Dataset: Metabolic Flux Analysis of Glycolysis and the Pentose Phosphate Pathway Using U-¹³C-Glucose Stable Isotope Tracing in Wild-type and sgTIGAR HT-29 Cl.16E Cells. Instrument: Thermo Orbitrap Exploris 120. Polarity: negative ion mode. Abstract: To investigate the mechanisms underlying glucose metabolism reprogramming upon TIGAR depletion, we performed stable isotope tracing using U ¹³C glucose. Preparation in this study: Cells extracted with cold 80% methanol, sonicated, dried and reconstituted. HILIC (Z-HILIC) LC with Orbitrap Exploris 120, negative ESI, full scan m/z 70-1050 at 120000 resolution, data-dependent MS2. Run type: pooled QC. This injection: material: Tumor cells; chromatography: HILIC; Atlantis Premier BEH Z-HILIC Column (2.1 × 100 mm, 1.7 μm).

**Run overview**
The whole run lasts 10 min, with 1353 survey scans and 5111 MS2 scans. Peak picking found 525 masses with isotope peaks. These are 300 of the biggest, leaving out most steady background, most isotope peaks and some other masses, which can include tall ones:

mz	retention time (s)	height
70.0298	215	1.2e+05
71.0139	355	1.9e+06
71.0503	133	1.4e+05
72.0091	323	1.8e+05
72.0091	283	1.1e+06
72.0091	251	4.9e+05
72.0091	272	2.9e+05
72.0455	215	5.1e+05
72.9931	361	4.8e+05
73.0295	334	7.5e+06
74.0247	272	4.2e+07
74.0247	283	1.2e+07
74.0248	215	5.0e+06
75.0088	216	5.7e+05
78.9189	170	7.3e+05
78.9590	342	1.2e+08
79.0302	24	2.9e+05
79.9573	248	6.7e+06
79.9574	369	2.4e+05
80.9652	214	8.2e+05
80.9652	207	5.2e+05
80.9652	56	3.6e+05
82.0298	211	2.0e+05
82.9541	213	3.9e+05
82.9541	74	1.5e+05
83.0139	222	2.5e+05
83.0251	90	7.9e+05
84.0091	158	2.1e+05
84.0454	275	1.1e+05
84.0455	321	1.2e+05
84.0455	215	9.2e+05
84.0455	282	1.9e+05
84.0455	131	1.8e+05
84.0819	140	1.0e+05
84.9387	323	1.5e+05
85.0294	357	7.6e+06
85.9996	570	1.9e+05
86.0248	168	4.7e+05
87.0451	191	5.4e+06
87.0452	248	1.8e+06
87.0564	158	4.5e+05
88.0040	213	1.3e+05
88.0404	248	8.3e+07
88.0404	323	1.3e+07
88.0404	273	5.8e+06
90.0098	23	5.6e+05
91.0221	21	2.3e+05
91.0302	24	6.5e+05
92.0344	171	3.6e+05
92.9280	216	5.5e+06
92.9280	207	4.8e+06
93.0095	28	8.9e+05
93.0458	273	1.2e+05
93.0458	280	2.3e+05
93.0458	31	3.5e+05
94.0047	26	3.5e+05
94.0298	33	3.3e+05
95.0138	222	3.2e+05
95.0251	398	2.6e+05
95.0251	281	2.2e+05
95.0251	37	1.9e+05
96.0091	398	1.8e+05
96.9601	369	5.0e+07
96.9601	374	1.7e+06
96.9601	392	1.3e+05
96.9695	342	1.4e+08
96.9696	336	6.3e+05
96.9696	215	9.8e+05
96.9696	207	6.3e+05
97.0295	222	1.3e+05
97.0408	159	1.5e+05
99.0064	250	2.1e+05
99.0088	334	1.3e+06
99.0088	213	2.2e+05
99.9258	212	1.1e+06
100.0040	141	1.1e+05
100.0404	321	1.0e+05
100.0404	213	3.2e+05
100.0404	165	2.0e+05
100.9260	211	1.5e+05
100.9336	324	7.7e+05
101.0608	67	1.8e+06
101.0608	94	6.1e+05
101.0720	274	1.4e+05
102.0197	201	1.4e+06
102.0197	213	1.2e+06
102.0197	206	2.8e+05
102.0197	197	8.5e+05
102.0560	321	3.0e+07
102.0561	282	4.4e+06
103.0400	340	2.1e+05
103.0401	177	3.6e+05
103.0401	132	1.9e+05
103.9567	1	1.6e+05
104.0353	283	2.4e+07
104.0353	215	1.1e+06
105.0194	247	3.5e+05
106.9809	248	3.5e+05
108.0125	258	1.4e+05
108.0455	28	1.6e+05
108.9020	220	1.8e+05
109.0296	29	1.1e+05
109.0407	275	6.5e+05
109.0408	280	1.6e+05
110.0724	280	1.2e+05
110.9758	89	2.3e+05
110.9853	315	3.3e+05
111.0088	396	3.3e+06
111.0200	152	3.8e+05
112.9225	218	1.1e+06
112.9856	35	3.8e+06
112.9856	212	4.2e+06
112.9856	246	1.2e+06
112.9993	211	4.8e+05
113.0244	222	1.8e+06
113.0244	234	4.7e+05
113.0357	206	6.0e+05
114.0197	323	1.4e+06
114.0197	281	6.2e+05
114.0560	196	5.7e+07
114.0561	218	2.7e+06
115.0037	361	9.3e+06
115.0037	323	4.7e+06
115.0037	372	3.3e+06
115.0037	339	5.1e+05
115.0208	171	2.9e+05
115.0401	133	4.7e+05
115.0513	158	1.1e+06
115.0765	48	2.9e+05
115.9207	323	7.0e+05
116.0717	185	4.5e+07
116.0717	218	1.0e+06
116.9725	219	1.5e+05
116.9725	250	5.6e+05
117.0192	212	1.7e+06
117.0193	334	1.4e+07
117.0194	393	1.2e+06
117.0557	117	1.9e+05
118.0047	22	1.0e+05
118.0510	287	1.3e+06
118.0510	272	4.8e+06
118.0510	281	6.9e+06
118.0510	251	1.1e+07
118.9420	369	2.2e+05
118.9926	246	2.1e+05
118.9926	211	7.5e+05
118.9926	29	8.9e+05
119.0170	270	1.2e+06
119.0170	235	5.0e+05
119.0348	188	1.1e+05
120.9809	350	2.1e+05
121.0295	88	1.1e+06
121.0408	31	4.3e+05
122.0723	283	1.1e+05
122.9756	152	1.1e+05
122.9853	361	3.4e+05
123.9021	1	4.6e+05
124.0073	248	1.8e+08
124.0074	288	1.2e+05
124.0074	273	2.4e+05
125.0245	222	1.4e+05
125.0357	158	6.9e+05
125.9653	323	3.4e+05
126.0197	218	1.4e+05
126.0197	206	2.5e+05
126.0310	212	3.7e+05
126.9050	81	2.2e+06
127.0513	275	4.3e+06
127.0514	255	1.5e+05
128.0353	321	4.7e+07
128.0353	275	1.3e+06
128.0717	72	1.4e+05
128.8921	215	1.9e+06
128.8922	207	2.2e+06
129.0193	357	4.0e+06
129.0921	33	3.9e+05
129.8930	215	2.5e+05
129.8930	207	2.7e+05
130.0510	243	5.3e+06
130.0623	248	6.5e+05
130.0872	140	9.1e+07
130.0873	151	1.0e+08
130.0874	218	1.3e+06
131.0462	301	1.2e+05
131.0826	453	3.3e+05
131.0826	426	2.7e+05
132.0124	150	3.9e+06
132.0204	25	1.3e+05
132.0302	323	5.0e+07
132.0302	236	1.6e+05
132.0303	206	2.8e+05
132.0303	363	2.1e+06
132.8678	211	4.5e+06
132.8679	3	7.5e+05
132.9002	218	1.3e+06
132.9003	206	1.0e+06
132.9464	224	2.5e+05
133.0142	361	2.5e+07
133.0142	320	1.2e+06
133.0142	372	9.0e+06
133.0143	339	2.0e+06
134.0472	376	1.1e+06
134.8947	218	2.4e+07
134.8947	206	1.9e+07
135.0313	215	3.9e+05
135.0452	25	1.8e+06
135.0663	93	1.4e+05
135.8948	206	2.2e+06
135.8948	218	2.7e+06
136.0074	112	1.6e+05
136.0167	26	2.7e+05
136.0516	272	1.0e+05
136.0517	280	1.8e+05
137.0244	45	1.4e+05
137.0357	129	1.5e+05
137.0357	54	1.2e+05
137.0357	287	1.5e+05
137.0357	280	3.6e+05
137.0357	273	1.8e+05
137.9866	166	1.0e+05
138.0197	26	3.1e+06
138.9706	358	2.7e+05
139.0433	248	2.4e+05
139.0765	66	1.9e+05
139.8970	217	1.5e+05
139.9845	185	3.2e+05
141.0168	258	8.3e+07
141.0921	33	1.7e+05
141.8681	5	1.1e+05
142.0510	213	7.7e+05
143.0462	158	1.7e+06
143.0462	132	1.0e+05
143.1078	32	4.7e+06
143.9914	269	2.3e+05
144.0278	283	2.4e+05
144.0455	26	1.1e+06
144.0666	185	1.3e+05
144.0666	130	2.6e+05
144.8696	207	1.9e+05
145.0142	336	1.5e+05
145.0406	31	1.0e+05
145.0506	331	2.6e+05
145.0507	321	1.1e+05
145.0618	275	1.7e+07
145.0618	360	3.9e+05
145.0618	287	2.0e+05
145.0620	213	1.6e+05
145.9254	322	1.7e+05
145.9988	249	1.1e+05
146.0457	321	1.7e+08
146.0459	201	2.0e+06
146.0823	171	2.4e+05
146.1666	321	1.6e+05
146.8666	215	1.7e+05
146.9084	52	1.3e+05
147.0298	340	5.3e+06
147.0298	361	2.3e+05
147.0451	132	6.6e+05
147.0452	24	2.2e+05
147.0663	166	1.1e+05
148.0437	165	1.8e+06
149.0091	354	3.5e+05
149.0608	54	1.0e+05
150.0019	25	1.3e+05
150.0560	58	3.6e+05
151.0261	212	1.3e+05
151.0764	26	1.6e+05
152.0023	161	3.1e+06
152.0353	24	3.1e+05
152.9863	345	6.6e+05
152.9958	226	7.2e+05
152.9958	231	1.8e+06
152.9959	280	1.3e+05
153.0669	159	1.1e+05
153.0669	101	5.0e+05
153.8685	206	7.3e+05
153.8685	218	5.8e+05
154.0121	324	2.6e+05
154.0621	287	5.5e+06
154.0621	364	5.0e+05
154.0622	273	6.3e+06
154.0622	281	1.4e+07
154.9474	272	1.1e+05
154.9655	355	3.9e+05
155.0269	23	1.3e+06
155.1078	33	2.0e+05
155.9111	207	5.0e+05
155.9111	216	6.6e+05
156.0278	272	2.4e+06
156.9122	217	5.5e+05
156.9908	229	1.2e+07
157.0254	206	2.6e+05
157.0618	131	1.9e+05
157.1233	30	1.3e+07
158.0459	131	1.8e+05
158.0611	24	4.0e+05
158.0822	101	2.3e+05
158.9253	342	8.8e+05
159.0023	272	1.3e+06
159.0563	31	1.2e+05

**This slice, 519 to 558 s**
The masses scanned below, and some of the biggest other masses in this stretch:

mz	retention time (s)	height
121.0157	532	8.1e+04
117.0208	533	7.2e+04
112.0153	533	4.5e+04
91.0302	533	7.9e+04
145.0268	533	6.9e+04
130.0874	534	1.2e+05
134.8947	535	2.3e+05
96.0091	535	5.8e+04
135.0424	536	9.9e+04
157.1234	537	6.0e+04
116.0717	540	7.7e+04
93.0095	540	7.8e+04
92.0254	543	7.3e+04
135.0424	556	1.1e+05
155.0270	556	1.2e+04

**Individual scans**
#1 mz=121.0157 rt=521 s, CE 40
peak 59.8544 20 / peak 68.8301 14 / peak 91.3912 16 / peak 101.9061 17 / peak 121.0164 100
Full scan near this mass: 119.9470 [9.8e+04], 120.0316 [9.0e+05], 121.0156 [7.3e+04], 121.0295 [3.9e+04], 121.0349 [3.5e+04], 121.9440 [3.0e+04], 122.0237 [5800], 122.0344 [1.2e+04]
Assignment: Best ion formula, uncertain: C4HN4O-. This scan alone may not settle the call. The spectrum may be mixed.

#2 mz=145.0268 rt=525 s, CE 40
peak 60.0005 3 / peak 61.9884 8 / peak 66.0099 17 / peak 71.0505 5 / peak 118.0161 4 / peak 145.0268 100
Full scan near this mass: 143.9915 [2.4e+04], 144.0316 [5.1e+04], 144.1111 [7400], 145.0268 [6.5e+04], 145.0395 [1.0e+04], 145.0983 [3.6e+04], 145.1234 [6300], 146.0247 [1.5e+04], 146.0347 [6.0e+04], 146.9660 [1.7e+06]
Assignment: Ion formula C5HN6-; adduct and structure open. The spectrum may be mixed.

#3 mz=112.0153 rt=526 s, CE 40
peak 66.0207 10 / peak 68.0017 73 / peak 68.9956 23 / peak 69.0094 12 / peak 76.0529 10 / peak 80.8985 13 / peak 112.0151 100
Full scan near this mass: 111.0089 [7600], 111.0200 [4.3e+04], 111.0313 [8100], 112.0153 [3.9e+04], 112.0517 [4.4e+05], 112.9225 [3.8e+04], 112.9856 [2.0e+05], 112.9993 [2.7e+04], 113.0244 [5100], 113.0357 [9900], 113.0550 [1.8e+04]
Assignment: Small ions: 69.0094 C2HN2O-. No formula scored well. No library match. The spectrum may be mixed.

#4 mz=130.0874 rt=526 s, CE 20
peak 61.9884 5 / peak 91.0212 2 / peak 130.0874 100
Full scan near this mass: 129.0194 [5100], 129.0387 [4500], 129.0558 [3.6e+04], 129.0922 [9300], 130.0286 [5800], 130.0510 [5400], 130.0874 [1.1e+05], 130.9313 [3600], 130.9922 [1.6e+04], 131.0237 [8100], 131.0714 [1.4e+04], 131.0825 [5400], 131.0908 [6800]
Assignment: Ion formula C6H12NO2-; adduct and structure open. This scan alone may not settle the call.

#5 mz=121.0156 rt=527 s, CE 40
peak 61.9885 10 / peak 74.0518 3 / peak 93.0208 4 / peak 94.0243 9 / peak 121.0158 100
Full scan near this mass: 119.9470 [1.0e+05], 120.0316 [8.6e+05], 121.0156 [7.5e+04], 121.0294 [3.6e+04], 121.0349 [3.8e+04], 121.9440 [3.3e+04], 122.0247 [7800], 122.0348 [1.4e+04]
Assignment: Best ion formula, uncertain: C4HN4O-. This scan alone may not settle the call. The spectrum may be mixed.

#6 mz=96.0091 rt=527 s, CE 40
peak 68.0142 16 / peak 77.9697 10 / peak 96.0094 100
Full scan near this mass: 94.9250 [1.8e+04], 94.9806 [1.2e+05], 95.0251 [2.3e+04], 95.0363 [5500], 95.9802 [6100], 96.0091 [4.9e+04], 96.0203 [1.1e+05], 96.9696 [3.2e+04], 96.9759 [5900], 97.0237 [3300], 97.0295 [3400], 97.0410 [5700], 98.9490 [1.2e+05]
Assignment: Ion formula C4H2NO2-; adduct and structure open.
Peaks:
  96.0094: C4H2NO2- (precursor)
  68.0142: C3H2NO- (loss of CO)

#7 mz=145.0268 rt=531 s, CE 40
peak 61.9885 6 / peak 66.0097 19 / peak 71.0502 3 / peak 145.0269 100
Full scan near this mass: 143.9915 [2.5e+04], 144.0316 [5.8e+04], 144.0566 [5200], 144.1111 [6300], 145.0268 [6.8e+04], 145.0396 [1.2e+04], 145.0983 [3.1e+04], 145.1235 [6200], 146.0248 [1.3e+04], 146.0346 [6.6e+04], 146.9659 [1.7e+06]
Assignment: Ion formula C5HN6-; adduct and structure open. This scan alone may not settle the call. The spectrum may be mixed.

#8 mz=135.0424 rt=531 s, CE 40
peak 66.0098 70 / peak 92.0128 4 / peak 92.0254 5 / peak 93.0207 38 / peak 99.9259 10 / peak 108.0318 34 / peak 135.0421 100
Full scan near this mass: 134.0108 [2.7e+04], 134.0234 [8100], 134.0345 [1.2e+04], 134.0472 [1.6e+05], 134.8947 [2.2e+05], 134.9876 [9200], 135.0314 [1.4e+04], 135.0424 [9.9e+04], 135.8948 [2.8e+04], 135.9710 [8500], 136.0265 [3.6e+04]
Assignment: Ion C4H3N6-, likely [M-H]- of C4H4N6; structure open.

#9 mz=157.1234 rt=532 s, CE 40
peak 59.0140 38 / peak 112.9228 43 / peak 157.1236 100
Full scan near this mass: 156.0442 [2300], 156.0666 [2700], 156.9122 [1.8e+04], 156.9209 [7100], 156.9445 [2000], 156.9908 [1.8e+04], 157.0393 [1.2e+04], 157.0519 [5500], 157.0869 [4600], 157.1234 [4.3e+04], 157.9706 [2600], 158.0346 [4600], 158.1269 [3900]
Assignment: Ion C9H17O2-, likely [M-H]- of C9H18O2; structure open. The spectrum may be mixed.

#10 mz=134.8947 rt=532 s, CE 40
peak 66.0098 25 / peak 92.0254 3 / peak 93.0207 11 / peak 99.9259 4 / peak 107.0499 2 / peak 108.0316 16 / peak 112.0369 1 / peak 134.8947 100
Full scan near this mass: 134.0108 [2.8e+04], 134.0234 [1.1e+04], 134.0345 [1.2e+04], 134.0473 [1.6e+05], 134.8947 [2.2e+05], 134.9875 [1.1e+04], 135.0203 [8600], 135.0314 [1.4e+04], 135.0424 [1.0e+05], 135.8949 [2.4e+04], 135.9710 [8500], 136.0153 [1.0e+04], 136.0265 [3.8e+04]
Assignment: No formula scored well. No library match.

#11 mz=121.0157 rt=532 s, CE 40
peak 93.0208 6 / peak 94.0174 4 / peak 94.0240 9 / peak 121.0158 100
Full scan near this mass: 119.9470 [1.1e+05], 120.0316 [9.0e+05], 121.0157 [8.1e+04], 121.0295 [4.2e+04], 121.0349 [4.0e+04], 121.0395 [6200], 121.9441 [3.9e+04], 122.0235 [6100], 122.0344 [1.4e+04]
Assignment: Best ion formula, uncertain: C4HN4O-. The spectrum may be mixed.

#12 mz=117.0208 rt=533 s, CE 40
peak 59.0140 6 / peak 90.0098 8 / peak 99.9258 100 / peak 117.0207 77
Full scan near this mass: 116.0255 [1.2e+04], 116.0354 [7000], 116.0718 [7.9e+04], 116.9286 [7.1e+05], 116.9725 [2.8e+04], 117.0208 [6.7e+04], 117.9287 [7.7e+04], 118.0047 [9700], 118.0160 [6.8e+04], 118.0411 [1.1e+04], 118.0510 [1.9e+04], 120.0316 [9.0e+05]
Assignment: Likely inorganic or metal-containing ion. This scan alone may not settle the call. The spectrum may be mixed.

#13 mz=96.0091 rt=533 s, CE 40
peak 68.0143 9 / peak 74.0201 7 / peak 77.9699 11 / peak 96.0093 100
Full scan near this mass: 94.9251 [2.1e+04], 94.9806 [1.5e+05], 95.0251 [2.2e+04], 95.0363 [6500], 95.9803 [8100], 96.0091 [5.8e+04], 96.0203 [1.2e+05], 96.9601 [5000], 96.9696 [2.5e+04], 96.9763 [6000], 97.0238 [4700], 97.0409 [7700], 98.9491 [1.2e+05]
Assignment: Ion formula C4H2NO2-; adduct and structure open. The spectrum may be mixed.

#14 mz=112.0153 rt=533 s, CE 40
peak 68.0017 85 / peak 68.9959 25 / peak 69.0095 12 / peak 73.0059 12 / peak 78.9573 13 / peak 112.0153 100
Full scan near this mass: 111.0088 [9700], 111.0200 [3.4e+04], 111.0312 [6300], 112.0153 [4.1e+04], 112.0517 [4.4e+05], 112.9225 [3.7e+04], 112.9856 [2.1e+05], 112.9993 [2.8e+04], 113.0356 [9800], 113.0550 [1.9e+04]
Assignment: Ion C3H2N3O2-, likely [M-H]- of C3H3N3O2; structure open.
Peaks:
  112.0153: C3H2N3O2- (precursor)
  69.0095: C2HN2O- (loss of HNCO)
  68.0017: C2N2O-•

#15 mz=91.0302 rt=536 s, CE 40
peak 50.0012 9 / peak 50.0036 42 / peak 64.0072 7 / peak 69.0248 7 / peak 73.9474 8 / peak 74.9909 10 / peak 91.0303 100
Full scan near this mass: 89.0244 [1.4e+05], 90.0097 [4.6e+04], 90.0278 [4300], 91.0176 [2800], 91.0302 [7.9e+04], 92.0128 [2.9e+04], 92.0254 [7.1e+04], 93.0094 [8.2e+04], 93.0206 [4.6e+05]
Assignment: Best ion formula, uncertain: C5H3N2-.
Peaks:
  91.0303: C5H3N2- (precursor)
  64.0072: C3N2-•
  50.0036: C3N- (loss of C2H3N)

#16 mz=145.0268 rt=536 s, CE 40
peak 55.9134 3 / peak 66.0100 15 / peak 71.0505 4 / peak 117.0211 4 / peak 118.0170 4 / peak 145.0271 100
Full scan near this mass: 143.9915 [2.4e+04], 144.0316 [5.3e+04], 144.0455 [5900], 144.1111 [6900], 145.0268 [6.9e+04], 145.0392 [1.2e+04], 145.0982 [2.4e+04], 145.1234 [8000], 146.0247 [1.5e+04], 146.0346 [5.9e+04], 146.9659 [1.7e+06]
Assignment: Ion formula C5HN6-; adduct and structure open.

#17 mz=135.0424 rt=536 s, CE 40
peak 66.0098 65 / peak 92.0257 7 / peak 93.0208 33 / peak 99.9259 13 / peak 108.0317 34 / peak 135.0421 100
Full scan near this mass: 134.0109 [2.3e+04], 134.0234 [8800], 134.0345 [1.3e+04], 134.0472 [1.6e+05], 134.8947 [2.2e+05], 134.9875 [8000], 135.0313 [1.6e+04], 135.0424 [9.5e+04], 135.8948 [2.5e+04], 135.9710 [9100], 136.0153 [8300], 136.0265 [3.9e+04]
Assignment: Ion C4H3N6-, likely [M-H]- of C4H4N6; structure open.
Possible structures for C4H4N6 [M-H]- (probability):
  0.05 [1,2,4]triazolo[1,5-a][1,3,5]triazin-7-amine, Nc1ncnc2ncnn12
  0.05 4,6-diamino-1,3,5-triazine-2-carbonitrile, N#Cc1nc(N)nc(N)n1
  0.03 N=c1nc2nc[nH]nc-2[nH]1 (in silico)
  0.87 none of these

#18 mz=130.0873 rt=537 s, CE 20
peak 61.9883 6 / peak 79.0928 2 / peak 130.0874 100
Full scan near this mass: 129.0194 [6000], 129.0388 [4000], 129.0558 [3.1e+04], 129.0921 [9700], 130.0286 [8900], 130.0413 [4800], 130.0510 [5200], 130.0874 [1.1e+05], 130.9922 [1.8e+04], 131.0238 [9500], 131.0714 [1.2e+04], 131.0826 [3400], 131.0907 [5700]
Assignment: Ion formula C6H12NO2-; adduct and structure open. This scan alone may not settle the call.

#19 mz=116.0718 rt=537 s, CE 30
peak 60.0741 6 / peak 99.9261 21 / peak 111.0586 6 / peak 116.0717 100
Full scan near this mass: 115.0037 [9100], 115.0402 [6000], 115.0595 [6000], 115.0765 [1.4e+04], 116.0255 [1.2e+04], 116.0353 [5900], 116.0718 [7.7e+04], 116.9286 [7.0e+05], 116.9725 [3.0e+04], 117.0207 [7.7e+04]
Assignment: Best ion formula, uncertain: C5H10NO2-.

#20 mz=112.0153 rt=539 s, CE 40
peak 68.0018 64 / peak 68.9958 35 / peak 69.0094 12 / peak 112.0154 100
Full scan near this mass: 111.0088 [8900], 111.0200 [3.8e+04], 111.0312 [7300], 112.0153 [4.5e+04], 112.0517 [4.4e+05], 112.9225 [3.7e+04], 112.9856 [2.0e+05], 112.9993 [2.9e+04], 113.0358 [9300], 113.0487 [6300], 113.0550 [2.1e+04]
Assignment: Ion C3H2N3O2-, likely [M-H]- of C3H3N3O2; structure open.
Peaks:
  112.0154: C3H2N3O2- (precursor)
  69.0094: C2HN2O- (loss of HNCO)
  68.0018: C2N2O-•

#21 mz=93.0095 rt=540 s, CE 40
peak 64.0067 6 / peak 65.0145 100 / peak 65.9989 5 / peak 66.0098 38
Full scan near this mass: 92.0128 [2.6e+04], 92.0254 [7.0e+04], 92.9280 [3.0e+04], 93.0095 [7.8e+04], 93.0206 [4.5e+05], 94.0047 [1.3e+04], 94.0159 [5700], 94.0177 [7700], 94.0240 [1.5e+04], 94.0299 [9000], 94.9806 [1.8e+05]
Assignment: Ion C4HN2O-, likely [M-H]- of C4H2N2O; structure open.
Peaks:
  65.9989: C3NO- (loss of HCN)
  65.0145: C3HN2- (loss of CO)
Possible structures for C4H2N2O [M-H]- (probability):
  0.29 2-(hydroxymethylidene)propanedinitrile, N#CC(C#N)=CO
  0.71 none of these

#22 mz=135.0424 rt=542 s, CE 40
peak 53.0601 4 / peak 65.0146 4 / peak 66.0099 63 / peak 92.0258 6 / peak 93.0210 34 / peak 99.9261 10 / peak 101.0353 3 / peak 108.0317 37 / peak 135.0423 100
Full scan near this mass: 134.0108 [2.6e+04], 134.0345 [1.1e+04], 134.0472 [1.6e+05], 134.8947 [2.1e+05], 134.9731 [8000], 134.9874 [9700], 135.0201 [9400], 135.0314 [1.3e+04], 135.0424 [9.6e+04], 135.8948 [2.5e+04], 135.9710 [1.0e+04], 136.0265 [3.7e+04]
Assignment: Ion C4H3N6-, likely [M-H]- of C4H4N6; structure open.

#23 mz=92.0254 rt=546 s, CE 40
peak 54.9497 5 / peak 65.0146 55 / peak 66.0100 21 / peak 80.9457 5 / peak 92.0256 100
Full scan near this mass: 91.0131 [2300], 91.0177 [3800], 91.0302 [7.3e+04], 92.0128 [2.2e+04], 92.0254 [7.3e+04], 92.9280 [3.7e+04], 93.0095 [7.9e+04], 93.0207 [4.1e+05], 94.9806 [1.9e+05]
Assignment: Ion C4H2N3-, likely [M-H]- of C4H3N3; structure open.
Peaks:
  92.0256: C4H2N3- (precursor)
  65.0146: C3HN2- (loss of HCN)

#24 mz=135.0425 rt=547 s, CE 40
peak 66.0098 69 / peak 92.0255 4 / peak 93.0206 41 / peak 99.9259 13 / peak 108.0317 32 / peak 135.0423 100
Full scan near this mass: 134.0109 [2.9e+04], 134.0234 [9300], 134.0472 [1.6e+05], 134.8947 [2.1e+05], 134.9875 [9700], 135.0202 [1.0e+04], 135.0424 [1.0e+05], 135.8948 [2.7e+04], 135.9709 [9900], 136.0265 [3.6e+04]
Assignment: Ion C4H3N6-, likely [M-H]- of C4H4N6; structure open.
Possible structures for C4H4N6 [M-H]- (probability):
  0.05 [1,2,4]triazolo[1,5-a][1,3,5]triazin-7-amine, Nc1ncnc2ncnn12
  0.05 4,6-diamino-1,3,5-triazine-2-carbonitrile, N#Cc1nc(N)nc(N)n1
  0.03 N=c1nc2nc[nH]nc-2[nH]1 (in silico)
  0.87 none of these

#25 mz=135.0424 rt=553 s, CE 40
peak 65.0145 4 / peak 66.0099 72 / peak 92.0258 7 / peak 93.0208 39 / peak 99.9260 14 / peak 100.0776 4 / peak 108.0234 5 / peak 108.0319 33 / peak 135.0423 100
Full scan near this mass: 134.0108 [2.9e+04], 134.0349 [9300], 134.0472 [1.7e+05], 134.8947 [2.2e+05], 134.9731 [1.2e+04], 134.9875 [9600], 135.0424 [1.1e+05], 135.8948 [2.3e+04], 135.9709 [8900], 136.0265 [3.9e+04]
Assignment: Ion C4H3N6-, likely [M-H]- of C4H4N6; structure open.

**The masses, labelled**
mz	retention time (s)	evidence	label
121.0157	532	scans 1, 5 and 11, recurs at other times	tentatively C4HN4O- (the spectrum may be mixed) (perhaps background, or a peak's tail)
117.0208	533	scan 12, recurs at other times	probably an inorganic or metal-containing ion (perhaps background, or a peak's tail)
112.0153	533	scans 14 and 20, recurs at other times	probably C3H3N3O2 [M-H]- (perhaps background, or a peak's tail)
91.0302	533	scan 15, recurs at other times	tentatively C5H3N2- (perhaps background, or a peak's tail)
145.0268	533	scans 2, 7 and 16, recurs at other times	probably C5HN6- (the spectrum may be mixed) (perhaps background, or a peak's tail)
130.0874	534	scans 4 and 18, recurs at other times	probably C6H12NO2- (perhaps background, or a peak's tail)
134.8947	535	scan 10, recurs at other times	no label (perhaps background, or a peak's tail)
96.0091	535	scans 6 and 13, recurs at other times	C4H2NO2- (perhaps background, or a peak's tail)
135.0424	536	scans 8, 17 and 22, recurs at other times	probably C4H4N6 [M-H]- (perhaps background, or a peak's tail)
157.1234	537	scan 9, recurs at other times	probably C9H18O2 [M-H]- (the spectrum may be mixed) (perhaps background, or a peak's tail)
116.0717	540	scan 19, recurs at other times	tentatively C5H10NO2- (perhaps background, or a peak's tail)
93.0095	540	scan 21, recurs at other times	probably C4H2N2O [M-H]- (perhaps background, or a peak's tail)
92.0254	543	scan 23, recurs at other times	probably C4H3N3 [M-H]- (perhaps background, or a peak's tail)
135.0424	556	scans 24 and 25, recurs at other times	probably C4H4N6 [M-H]- (perhaps background, or a peak's tail)
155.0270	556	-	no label